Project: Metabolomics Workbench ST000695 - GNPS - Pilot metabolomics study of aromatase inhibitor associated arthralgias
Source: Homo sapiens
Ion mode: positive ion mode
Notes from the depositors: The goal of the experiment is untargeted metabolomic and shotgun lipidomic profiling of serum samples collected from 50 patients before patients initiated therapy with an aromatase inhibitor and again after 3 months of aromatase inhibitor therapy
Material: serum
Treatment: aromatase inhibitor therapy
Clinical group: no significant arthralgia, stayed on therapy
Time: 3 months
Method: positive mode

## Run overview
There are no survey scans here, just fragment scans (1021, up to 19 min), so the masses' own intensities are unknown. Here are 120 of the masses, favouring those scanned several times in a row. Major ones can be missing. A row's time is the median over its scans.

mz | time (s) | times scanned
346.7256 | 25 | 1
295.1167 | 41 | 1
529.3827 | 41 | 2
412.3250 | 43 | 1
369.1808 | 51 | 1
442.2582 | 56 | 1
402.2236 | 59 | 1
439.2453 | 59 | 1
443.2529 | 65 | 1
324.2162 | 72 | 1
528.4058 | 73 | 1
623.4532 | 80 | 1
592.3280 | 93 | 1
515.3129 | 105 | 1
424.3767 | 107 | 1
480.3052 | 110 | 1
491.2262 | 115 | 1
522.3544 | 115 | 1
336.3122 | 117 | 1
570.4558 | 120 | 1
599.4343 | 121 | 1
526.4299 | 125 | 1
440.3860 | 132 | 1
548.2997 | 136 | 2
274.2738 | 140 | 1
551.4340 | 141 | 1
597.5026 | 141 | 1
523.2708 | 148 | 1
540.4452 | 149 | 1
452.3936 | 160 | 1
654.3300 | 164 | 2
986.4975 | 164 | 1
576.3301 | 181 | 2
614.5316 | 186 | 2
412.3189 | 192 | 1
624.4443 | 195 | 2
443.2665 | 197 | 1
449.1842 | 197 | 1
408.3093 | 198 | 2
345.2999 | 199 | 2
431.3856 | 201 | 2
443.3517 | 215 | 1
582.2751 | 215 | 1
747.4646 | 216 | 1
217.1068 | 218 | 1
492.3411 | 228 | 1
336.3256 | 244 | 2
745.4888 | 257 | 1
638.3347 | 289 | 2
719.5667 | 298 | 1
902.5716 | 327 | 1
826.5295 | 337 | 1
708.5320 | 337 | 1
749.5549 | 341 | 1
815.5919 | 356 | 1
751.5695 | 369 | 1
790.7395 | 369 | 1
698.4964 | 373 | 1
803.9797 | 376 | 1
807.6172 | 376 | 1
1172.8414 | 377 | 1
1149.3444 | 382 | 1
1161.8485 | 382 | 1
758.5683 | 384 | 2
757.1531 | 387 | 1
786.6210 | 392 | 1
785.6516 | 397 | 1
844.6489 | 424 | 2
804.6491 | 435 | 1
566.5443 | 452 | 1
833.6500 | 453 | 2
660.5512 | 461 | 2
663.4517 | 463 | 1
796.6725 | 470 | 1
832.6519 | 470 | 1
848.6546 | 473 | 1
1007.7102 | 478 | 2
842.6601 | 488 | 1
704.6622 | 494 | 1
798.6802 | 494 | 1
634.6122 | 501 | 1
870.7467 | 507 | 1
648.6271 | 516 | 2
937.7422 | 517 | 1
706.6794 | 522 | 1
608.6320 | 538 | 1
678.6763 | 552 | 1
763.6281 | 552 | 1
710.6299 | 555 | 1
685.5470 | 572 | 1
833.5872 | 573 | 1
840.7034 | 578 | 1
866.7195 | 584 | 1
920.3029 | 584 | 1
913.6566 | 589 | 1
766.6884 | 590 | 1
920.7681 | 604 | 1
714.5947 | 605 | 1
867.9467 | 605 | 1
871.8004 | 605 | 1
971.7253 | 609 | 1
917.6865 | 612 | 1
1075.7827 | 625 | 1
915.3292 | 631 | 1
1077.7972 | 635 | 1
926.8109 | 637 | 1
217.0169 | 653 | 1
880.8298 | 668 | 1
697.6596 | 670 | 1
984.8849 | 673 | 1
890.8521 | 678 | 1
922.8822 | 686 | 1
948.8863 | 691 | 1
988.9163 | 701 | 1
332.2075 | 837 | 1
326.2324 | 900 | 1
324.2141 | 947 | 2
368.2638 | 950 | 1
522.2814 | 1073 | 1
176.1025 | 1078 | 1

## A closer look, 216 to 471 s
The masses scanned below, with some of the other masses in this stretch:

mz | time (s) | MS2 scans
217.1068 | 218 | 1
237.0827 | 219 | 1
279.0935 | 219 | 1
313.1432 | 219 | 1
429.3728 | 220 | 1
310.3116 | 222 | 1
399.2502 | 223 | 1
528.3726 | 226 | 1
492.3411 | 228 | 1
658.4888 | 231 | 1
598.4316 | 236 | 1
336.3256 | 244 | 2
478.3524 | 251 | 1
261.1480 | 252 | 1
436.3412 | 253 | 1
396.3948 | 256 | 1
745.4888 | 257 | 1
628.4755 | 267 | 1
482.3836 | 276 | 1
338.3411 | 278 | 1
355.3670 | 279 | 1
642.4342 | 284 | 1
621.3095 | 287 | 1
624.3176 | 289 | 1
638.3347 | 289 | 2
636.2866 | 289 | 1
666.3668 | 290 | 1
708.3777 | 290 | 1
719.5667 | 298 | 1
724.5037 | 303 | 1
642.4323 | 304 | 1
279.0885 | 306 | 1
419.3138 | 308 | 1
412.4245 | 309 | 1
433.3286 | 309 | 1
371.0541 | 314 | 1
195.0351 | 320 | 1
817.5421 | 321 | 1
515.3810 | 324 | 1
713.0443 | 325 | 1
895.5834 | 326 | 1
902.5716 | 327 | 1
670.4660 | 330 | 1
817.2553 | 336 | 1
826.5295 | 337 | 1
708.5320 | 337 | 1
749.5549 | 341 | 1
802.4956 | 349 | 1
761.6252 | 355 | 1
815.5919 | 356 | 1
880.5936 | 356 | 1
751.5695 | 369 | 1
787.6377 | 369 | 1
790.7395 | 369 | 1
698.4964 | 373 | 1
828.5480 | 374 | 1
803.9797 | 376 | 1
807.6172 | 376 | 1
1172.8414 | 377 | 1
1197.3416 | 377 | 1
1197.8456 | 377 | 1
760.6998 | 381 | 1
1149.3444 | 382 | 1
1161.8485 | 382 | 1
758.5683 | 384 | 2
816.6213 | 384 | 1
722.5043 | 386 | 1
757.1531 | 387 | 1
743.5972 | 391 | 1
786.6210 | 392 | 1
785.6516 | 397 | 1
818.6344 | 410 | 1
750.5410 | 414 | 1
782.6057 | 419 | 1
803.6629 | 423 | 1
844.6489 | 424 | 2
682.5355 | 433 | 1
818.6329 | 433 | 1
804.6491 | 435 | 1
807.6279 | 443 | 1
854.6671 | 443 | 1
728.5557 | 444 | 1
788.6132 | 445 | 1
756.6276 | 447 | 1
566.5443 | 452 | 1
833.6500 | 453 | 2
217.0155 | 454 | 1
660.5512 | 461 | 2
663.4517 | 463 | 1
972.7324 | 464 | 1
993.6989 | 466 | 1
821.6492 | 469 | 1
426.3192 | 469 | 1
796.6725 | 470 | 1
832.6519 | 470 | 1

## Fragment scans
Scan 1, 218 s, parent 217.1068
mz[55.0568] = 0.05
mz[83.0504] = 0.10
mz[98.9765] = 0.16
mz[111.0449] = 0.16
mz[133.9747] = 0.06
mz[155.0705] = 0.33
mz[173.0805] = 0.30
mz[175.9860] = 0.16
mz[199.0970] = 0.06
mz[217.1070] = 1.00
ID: [M+H]+ of C10H16O5; best candidate, uncertain: Lactone G (AA-DEG), O=C1CCCCC(=O)OCCOCCO1. A better scan would help confirm this.
Possible structures (probability):
Lactone G (AA-DEG), O=C1CCCCC(=O)OCCOCCO1 as [M+H]+: 0.63
bis(2-hydroxyethyl) hexanedioate, O=C(CCCCC(=O)OCCO)OCCO as [M+H-H2O]+: 0.06
other: 0.31
Assigned peaks:
83.0504 C5H7O+ (loss of C5H10O4)
111.0449 C6H7O2+ (loss of C4H10O3)
155.0705 C8H11O3+ (loss of C2H6O2)
173.0805 C8H13O4+ (loss of C2H4O)
199.0970 C10H15O4+ (loss of H2O)
217.1070 C10H17O5+ precursor

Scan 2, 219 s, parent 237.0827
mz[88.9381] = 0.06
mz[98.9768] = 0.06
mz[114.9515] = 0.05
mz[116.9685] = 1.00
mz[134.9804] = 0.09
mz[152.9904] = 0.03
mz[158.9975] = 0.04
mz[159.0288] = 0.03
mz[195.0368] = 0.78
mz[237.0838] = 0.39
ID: Likely inorganic or metal-containing ion.

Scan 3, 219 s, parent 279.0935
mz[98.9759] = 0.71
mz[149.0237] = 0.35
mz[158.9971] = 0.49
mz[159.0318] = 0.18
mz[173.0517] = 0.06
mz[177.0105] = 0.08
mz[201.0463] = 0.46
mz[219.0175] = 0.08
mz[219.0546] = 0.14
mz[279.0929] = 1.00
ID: The ion is C18H16OP+. Some main peaks are unassigned, so the spectrum may be mixed.

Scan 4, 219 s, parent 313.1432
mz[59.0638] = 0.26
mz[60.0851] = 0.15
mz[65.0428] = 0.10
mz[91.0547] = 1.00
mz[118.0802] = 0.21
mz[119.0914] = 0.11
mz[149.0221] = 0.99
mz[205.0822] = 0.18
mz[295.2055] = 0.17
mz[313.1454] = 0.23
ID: Ion formula probably C19H21O4+. A better scan would help confirm this.

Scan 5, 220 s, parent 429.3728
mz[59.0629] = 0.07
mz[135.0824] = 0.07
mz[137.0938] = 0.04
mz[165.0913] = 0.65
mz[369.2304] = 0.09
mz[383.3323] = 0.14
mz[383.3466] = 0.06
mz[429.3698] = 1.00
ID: Ion formula probably C29H49O2+. A better scan would help confirm this.
Assigned peaks:
165.0913 C10H13O2+
383.3323 C27H43O+ (loss of C2H6O)
429.3698 C29H49O2+ precursor

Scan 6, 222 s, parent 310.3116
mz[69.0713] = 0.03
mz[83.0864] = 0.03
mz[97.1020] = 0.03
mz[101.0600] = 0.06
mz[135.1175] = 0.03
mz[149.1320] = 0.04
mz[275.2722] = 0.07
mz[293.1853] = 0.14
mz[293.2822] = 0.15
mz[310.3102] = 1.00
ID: A weak lead: FA 20:1 amide, C20H39NO, [M+H]+. A better scan would help confirm this.
Assigned peaks:
69.0713 C5H9+
83.0864 C6H11+
97.1020 C7H13+
135.1175 C10H15+
149.1320 C11H17+
275.2722 C20H35+ (loss of H2O + NH3)
293.2822 C20H37O+ (loss of NH3)
310.3102 C20H40NO+ precursor

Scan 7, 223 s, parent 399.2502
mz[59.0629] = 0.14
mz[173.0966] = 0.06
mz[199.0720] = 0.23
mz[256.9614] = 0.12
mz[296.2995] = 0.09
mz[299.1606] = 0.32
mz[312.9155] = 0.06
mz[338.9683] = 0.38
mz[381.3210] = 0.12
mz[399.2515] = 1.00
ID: The ion is C18H40O7P+.

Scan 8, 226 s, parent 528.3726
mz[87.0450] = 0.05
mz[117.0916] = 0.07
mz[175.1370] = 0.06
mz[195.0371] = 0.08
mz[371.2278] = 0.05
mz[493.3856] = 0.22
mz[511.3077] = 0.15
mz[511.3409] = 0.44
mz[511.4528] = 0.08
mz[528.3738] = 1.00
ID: Ion formula probably C25H54NO10+. This spectrum alone may not be enough to confirm it.

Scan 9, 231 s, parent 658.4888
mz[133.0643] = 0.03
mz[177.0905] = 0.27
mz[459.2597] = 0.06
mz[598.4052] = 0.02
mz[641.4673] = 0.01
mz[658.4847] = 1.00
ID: Formula candidates: C36H68NO9+, score 0.11. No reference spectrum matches.

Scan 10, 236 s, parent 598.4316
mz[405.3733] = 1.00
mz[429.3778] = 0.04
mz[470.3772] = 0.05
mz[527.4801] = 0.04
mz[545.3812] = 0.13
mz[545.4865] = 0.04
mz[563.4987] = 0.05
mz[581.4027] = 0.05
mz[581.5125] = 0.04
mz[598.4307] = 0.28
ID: Likely formula C33H56O8 ([M+NH4]+, ion C33H60NO8+).
Possible structures for C33H56O8 [M+NH4]+ (probability):
CCCCCCCCCCCCCCCCCCCCCc1cc(O)cc(OC2OC(C(=O)O)C(O)C(O)C2O)c1 (in silico): 0.21
other: 0.79
Assigned peaks:
405.3733 C27H49O2+ (loss of C6H11NO6)
545.3812 C33H53O6+ (loss of 2 H2O + NH3)
581.4027 C33H57O8+ (loss of NH3)
598.4307 C33H60NO8+ precursor

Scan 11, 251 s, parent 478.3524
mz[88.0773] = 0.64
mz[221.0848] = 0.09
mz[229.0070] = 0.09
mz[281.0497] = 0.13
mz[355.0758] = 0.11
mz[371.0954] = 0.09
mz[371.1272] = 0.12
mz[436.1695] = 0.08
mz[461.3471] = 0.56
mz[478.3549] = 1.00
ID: Ion formula probably C26H49NNaO5+. This ion alone may not settle the call.

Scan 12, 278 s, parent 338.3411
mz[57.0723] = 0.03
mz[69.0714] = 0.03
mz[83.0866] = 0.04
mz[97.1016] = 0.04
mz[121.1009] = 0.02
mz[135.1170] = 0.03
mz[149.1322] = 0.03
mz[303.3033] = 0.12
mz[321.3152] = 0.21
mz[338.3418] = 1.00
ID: [M+H]+ of FA 22:1 amide, C22H43NO; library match, given at the level the spectrum supports.
Assigned peaks:
69.0714 C5H9+
83.0866 C6H11+
97.1016 C7H13+
121.1009 C9H13+
135.1170 C10H15+
149.1322 C11H17+
303.3033 C22H39+ (loss of H2O + NH3)
321.3152 C22H41O+ (loss of NH3)
338.3418 C22H44NO+ precursor

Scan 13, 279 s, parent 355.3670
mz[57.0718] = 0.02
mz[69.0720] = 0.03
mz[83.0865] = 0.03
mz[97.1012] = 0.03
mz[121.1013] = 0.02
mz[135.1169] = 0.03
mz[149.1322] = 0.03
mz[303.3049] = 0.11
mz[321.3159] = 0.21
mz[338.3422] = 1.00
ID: Appears at about the same time as scan 12, and the two masses fit one molecule, C22H43NO, as [M+H]+ there and [M+NH4]+ here. The ion is then C22H47N2O+.
Assigned peaks:
338.3422 C22H44NO+ (loss of NH3)

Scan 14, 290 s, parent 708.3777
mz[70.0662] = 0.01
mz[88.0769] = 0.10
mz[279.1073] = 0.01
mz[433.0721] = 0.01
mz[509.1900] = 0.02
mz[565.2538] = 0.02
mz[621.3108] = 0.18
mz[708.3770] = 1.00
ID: Small ions: 88.0769 C4H10NO+, 70.0662 C4H8N+. Formula candidates: C33H58NO15+, score 0.24. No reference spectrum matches.

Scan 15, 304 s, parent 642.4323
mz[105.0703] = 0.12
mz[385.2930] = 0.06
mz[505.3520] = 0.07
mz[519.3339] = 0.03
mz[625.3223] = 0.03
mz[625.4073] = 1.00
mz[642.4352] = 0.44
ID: Ion formula probably C38H60NO7+.
Possible structures for C38H56O7 [M+NH4]+ (probability):
CCCCCCCCCCCCCCCC(=O)OCC(O)C1OC(c2ccc(C)cc2)OC2COC(c3ccc(C)cc3)OC21 (in silico): 0.10
other: 0.90
Assigned peaks:
105.0703 C8H9+
385.2930 C22H41O5+
505.3520 C30H49O6+ (loss of C8H11NO)
625.4073 C38H57O7+ (loss of NH3)
642.4352 C38H60NO7+ precursor

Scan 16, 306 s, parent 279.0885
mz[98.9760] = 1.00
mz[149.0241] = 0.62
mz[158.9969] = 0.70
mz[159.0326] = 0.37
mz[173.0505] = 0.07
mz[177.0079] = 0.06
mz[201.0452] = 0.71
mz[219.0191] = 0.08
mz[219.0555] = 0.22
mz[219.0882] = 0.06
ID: Likely metal adduct ion.

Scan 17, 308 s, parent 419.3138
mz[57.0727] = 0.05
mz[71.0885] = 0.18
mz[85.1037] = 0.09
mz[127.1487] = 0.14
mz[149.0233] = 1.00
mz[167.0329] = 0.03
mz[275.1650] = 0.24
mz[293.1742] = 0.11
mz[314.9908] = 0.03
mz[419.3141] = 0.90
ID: [M+H]+ of C26H42O4; a weak lead is Diisononyl phthalate, CC(C)CCCCCCOC(=O)c1ccccc1C(=O)OCCCCCCC(C)C or something close to it. This spectrum alone may not be enough to confirm it.
Possible structures for C26H42O4 [M+H]+ (probability):
Diisononyl phthalate, CC(C)CCCCCCOC(=O)c1ccccc1C(=O)OCCCCCCC(C)C: 0.40
Bis(3,5,5-trimethylhexyl) phthalate, CC(CCOC(=O)c1ccccc1C(=O)OCCC(C)CC(C)(C)C)CC(C)(C)C: 0.06
other: 0.54
Assigned peaks:
127.1487 C9H19+
149.0233 C8H5O3+
275.1650 C17H23O3+ (loss of C9H20O)
293.1742 C17H25O4+ (loss of C9H18)
419.3141 C26H43O4+ precursor

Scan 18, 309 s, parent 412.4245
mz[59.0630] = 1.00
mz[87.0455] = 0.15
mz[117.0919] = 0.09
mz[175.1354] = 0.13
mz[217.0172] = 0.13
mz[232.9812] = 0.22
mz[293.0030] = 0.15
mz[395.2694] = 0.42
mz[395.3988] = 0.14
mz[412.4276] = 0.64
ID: Losses from the precursor: NH3 to 395.3988. Small ions: 87.0455 C4H7O2+. No formula scored well. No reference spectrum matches.

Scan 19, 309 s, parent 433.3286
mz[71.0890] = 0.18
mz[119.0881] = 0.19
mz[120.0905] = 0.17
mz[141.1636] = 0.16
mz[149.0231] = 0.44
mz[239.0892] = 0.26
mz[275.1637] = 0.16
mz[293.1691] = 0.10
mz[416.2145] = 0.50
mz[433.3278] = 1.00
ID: The ion is C27H45O4+. A better scan would help confirm this.

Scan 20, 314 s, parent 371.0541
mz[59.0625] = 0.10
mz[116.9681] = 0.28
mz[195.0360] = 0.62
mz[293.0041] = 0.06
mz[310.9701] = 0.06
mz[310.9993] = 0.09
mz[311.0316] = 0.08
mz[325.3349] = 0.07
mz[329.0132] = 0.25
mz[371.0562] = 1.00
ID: Likely metal adduct ion. A better scan would help confirm this.

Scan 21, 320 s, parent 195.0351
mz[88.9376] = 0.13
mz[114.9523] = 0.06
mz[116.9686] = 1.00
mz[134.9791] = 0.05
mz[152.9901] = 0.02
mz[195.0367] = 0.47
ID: Likely inorganic or metal-containing ion.

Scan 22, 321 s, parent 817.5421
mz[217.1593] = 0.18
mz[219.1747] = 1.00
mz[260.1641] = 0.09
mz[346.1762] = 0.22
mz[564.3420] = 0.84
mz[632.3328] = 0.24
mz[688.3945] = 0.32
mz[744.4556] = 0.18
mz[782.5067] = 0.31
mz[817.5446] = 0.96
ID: Likely formula C48H69N3O7 ([M+NH4]+, ion C48H73N4O7+).
Possible structures for C48H69N3O7 [M+NH4]+ (probability):
CC(C)(C)c1cc(Cn2c(=O)n(Cc3cc(C(C)(C)C)c(O)c(C(C)(C)C)c3)c(=O)n(C(O)c3cc(C(C)(C)C)c(O)c(C(C)(C)C)c3)c2=O)cc(C(C)(C)C)c1O (in silico): 0.12
CC(C)(C)c1cc(Cn2c(=O)n(Cc3cc(C(C)(C)C)c(O)c(C(C)(C)C)c3)c(=O)n(Cc3cc(C(C)(C)C)c(O)c(C(C)(C)CO)c3)c2=O)cc(C(C)(C)C)c1O (in silico): 0.04
other: 0.84
Assigned peaks:
217.1593 C15H21O+
219.1747 C15H23O+
260.1641 C16H22NO2+
346.1762 C18H24N3O4+
564.3420 C33H46N3O5+
632.3328 C36H46N3O7+ (loss of C12H27N)
688.3945 C40H54N3O7+ (loss of C8H19N)
744.4556 C44H62N3O7+ (loss of C4H11N)
782.5067 C48H68N3O6+ (loss of H2O + NH3)
817.5446 C48H73N4O7+ precursor

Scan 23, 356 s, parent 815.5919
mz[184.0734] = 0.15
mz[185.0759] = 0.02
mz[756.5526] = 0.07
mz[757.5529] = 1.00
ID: A weak lead: PC 36:4;O, C44H80NO9P, [M+NH4]+.
Assigned peaks:
184.0734 C5H15NO4P+
756.5526 C42H79NO8P+ (loss of C2H5NO)
757.5529 C41H78N2O8P+ (loss of C3H6O)

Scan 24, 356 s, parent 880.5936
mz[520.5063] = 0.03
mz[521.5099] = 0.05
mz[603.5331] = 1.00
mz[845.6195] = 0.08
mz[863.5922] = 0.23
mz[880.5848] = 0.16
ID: The ion is C45H87NO13P+. Likely class: Glycerophospholipids.
Assigned peaks:
603.5331 C39H71O4+
880.5848 C45H87NO13P+ precursor

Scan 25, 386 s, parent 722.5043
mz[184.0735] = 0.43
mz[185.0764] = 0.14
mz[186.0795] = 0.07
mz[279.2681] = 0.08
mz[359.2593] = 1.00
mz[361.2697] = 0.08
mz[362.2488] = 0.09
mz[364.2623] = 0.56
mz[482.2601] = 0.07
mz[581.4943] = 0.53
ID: The ion is C41H73NO7P+.
Assigned peaks:
184.0735 C5H15NO4P+
279.2681 C19H35O+
359.2593 C23H35O3+
581.4943 C39H65O3+ (loss of C2H8NO4P)

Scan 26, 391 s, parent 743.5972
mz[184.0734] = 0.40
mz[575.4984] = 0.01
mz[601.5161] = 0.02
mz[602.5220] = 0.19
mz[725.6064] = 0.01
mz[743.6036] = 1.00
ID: Probably SM 37:2;O2, C42H83N2O6P, as [M+H]+. A better scan would help confirm this.
Assigned peaks:
184.0734 C5H15NO4P+
743.6036 C42H84N2O6P+ precursor

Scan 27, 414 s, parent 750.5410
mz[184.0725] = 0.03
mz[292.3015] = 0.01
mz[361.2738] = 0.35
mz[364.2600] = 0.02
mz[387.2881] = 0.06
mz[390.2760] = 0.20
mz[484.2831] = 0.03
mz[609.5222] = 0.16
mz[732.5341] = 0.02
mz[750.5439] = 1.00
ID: The ion is C43H77NO7P+.
Assigned peaks:
184.0725 C5H15NO4P+
361.2738 C23H37O3+
364.2600 C18H39NO4P+
387.2881 C25H39O3+
390.2760 C20H41NO4P+
484.2831 C25H43NO6P+
732.5341 C43H75NO6P+ (loss of H2O)
750.5439 C43H77NO7P+ precursor

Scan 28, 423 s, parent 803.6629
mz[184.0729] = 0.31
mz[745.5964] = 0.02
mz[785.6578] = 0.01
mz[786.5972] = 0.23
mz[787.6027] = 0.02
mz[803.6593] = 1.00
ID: Likely formula C45H91N2O7P ([M+H]+, ion C45H92N2O7P+).
Assigned peaks:
184.0729 C5H15NO4P+
803.6593 C45H92N2O7P+ precursor

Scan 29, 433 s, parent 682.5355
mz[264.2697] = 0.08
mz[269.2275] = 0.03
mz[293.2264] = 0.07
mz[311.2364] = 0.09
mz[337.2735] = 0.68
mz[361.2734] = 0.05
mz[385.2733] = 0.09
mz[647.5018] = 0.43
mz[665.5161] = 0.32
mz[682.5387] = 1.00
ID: Level 3: DG 40:8 | C43H68O5 | [M+NH4]+. Only the total of carbons and double bonds is known.
Assigned peaks:
264.2697 C18H34N+
269.2275 C20H29+
293.2264 C22H29+
311.2364 C22H31O+
337.2735 C21H37O3+
361.2734 C23H37O3+
385.2733 C25H37O3+
647.5018 C43H67O4+ (loss of H2O + NH3)
665.5161 C43H69O5+ (loss of NH3)
682.5387 C43H72NO5+ precursor

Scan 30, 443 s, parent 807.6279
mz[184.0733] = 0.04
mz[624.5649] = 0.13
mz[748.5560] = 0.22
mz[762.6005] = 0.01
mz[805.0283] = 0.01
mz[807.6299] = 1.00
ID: Ion formula probably C45H89N2NaO6P+. A better scan would help confirm this.

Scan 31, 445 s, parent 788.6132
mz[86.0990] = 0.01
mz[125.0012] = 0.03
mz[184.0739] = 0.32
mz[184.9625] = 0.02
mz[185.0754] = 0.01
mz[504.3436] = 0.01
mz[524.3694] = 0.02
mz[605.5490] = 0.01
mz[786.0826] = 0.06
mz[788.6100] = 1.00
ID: [M+H]+ of PC 36:1, C44H86NO8P (rule-based lipid annotation). Only the total of carbons and double bonds is known.
Assigned peaks:
125.0012 C2H6O4P+
184.0739 C5H15NO4P+
524.3694 C26H55NO7P+
788.6100 C44H87NO8P+ precursor

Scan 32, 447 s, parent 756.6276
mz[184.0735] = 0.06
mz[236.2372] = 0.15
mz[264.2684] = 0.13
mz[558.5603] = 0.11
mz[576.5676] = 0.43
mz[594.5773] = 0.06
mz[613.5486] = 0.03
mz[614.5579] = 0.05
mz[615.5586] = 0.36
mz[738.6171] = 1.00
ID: The ion is C44H86NO8+. Likely class: Sphingolipids.
Assigned peaks:
236.2372 C16H30N+
264.2684 C18H34N+
558.5603 C38H72NO+ (loss of C6H14O7)
576.5676 C38H74NO2+ (loss of C6H12O6)
615.5586 C37H75O6+ (loss of C7H11NO2)

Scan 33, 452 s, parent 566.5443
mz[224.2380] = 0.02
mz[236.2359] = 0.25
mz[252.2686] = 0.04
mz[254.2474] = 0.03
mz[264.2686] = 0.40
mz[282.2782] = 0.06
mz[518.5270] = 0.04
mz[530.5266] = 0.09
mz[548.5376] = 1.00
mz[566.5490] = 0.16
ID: The ion is C36H72NO3+.
Assigned peaks:
236.2359 C16H30N+
264.2686 C18H34N+
282.2782 C18H36NO+
530.5266 C36H68NO+ (loss of 2 H2O)
548.5376 C36H70NO2+ (loss of H2O)
566.5490 C36H72NO3+ precursor

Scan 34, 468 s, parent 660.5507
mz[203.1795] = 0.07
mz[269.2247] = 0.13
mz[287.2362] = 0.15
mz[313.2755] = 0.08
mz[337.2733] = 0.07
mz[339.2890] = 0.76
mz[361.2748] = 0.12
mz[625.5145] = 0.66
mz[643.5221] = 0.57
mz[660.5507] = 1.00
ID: Precursor ion composition C41H74NO5+; no structure assigned.
Assigned peaks:
203.1795 C15H23+
269.2247 C20H29+
287.2362 C20H31O+
313.2755 C19H37O3+
337.2733 C21H37O3+
339.2890 C21H39O3+
361.2748 C23H37O3+
660.5507 C41H74NO5+ precursor

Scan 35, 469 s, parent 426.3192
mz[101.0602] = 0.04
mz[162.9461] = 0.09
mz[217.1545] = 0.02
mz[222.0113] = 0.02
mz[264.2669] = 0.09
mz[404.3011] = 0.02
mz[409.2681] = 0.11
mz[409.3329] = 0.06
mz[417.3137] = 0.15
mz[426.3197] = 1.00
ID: Losses from the precursor: C6H10O5 to 264.2669. No formula scored well. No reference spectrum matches.

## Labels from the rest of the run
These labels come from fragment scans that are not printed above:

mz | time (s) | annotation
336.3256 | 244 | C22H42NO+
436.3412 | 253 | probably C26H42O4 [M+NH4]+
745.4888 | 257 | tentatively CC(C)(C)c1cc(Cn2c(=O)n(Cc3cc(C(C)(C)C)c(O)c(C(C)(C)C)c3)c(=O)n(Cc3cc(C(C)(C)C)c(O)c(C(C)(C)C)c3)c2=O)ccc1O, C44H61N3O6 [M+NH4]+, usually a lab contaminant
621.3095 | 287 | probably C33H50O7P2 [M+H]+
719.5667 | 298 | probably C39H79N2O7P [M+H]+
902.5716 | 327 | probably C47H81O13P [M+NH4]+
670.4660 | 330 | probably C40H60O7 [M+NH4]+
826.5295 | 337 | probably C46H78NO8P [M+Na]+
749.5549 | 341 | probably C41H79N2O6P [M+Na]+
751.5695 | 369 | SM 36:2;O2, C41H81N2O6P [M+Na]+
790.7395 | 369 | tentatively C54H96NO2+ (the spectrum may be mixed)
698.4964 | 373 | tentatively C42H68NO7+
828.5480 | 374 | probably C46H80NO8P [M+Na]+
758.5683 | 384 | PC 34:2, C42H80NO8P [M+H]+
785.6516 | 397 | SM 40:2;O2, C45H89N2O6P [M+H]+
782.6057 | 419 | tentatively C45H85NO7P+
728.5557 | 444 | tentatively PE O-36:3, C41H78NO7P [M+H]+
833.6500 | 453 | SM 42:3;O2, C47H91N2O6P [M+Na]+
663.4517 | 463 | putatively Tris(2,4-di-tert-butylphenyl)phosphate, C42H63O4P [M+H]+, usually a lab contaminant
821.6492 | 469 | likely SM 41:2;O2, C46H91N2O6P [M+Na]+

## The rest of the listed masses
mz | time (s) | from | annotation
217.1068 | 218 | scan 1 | tentatively Lactone G (AA-DEG), C10H16O5 [M+H]+, usually a lab contaminant
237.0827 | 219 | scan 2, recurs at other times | probably an inorganic or metal-containing ion (perhaps background, or a peak's tail)
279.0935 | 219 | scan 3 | probably C18H16OP+ (the spectrum may be mixed)
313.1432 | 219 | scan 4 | tentatively C19H21O4+
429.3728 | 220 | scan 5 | tentatively C29H49O2+
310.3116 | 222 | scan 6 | tentatively FA 20:1 amide, C20H39NO [M+H]+
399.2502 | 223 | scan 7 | probably C18H40O7P+
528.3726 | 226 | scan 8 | tentatively C25H54NO10+
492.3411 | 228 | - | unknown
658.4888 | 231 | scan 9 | unknown
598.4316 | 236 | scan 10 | probably C33H56O8 [M+NH4]+
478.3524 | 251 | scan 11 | tentatively C26H49NNaO5+
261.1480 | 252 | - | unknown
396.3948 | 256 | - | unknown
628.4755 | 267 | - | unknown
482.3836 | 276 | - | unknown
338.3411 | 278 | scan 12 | putatively FA 22:1 amide, C22H43NO [M+H]+, usually a lab contaminant
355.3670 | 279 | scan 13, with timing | probably [M+NH4]+ of the molecule that gives 338.3411 (putatively FA 22:1 amide), usually a lab contaminant
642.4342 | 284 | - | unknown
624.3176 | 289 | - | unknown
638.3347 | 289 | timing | probably [M+NH4]+ of the molecule that gives 621.3095 (C33H50O7P2)
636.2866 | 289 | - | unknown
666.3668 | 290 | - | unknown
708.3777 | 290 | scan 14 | unknown
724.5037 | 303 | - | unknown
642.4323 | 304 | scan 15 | tentatively C38H60NO7+
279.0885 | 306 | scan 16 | probably a metal adduct ion
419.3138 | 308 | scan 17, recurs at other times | tentatively Diisononyl phthalate or an isomer, C26H42O4 [M+H]+, usually a lab contaminant (perhaps background, or a peak's tail)
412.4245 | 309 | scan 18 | unknown
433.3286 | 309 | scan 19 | probably C27H45O4+
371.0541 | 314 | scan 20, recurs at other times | probably a metal adduct ion (perhaps background, or a peak's tail)
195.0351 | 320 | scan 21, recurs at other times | probably an inorganic or metal-containing ion (perhaps background, or a peak's tail)
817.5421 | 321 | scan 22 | probably C48H69N3O7 [M+NH4]+
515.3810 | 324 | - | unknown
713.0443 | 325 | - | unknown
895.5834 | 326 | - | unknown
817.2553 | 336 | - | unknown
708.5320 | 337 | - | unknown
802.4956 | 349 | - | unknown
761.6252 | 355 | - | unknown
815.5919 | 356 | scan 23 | tentatively PC 36:4;O, C44H80NO9P [M+NH4]+
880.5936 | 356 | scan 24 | C45H87NO13P+
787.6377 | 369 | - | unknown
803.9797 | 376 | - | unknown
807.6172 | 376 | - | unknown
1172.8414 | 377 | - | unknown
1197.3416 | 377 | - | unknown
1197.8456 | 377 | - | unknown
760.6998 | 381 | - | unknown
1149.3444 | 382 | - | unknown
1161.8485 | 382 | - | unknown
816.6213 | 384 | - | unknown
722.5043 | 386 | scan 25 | C41H73NO7P+
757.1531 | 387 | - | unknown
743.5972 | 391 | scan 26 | likely SM 37:2;O2, C42H83N2O6P [M+H]+
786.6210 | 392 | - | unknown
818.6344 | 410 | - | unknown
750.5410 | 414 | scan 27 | C43H77NO7P+
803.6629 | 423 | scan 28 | probably C45H91N2O7P [M+H]+
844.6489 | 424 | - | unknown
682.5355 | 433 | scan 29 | DG 40:8, C43H68O5 [M+NH4]+
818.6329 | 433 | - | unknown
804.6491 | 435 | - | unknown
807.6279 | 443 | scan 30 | tentatively C45H89N2NaO6P+
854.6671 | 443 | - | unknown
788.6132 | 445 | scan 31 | PC 36:1, C44H86NO8P [M+H]+
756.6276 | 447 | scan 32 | C44H86NO8+
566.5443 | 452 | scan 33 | C36H72NO3+
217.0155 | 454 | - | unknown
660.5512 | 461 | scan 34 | C41H74NO5+
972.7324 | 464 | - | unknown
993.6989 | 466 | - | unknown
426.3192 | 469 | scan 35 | unknown
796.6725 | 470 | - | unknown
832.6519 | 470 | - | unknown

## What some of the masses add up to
- At 278 s, 2 masses probably come from one molecule, putatively FA 22:1 amide (C22H43NO), usually a lab contaminant: 338.3411 [M+H]+ and 355.3670 [M+NH4]+.
- At 287 s, 2 masses probably come from one molecule, C33H50O7P2: 621.3095 [M+H]+ and 638.3347 [M+NH4]+.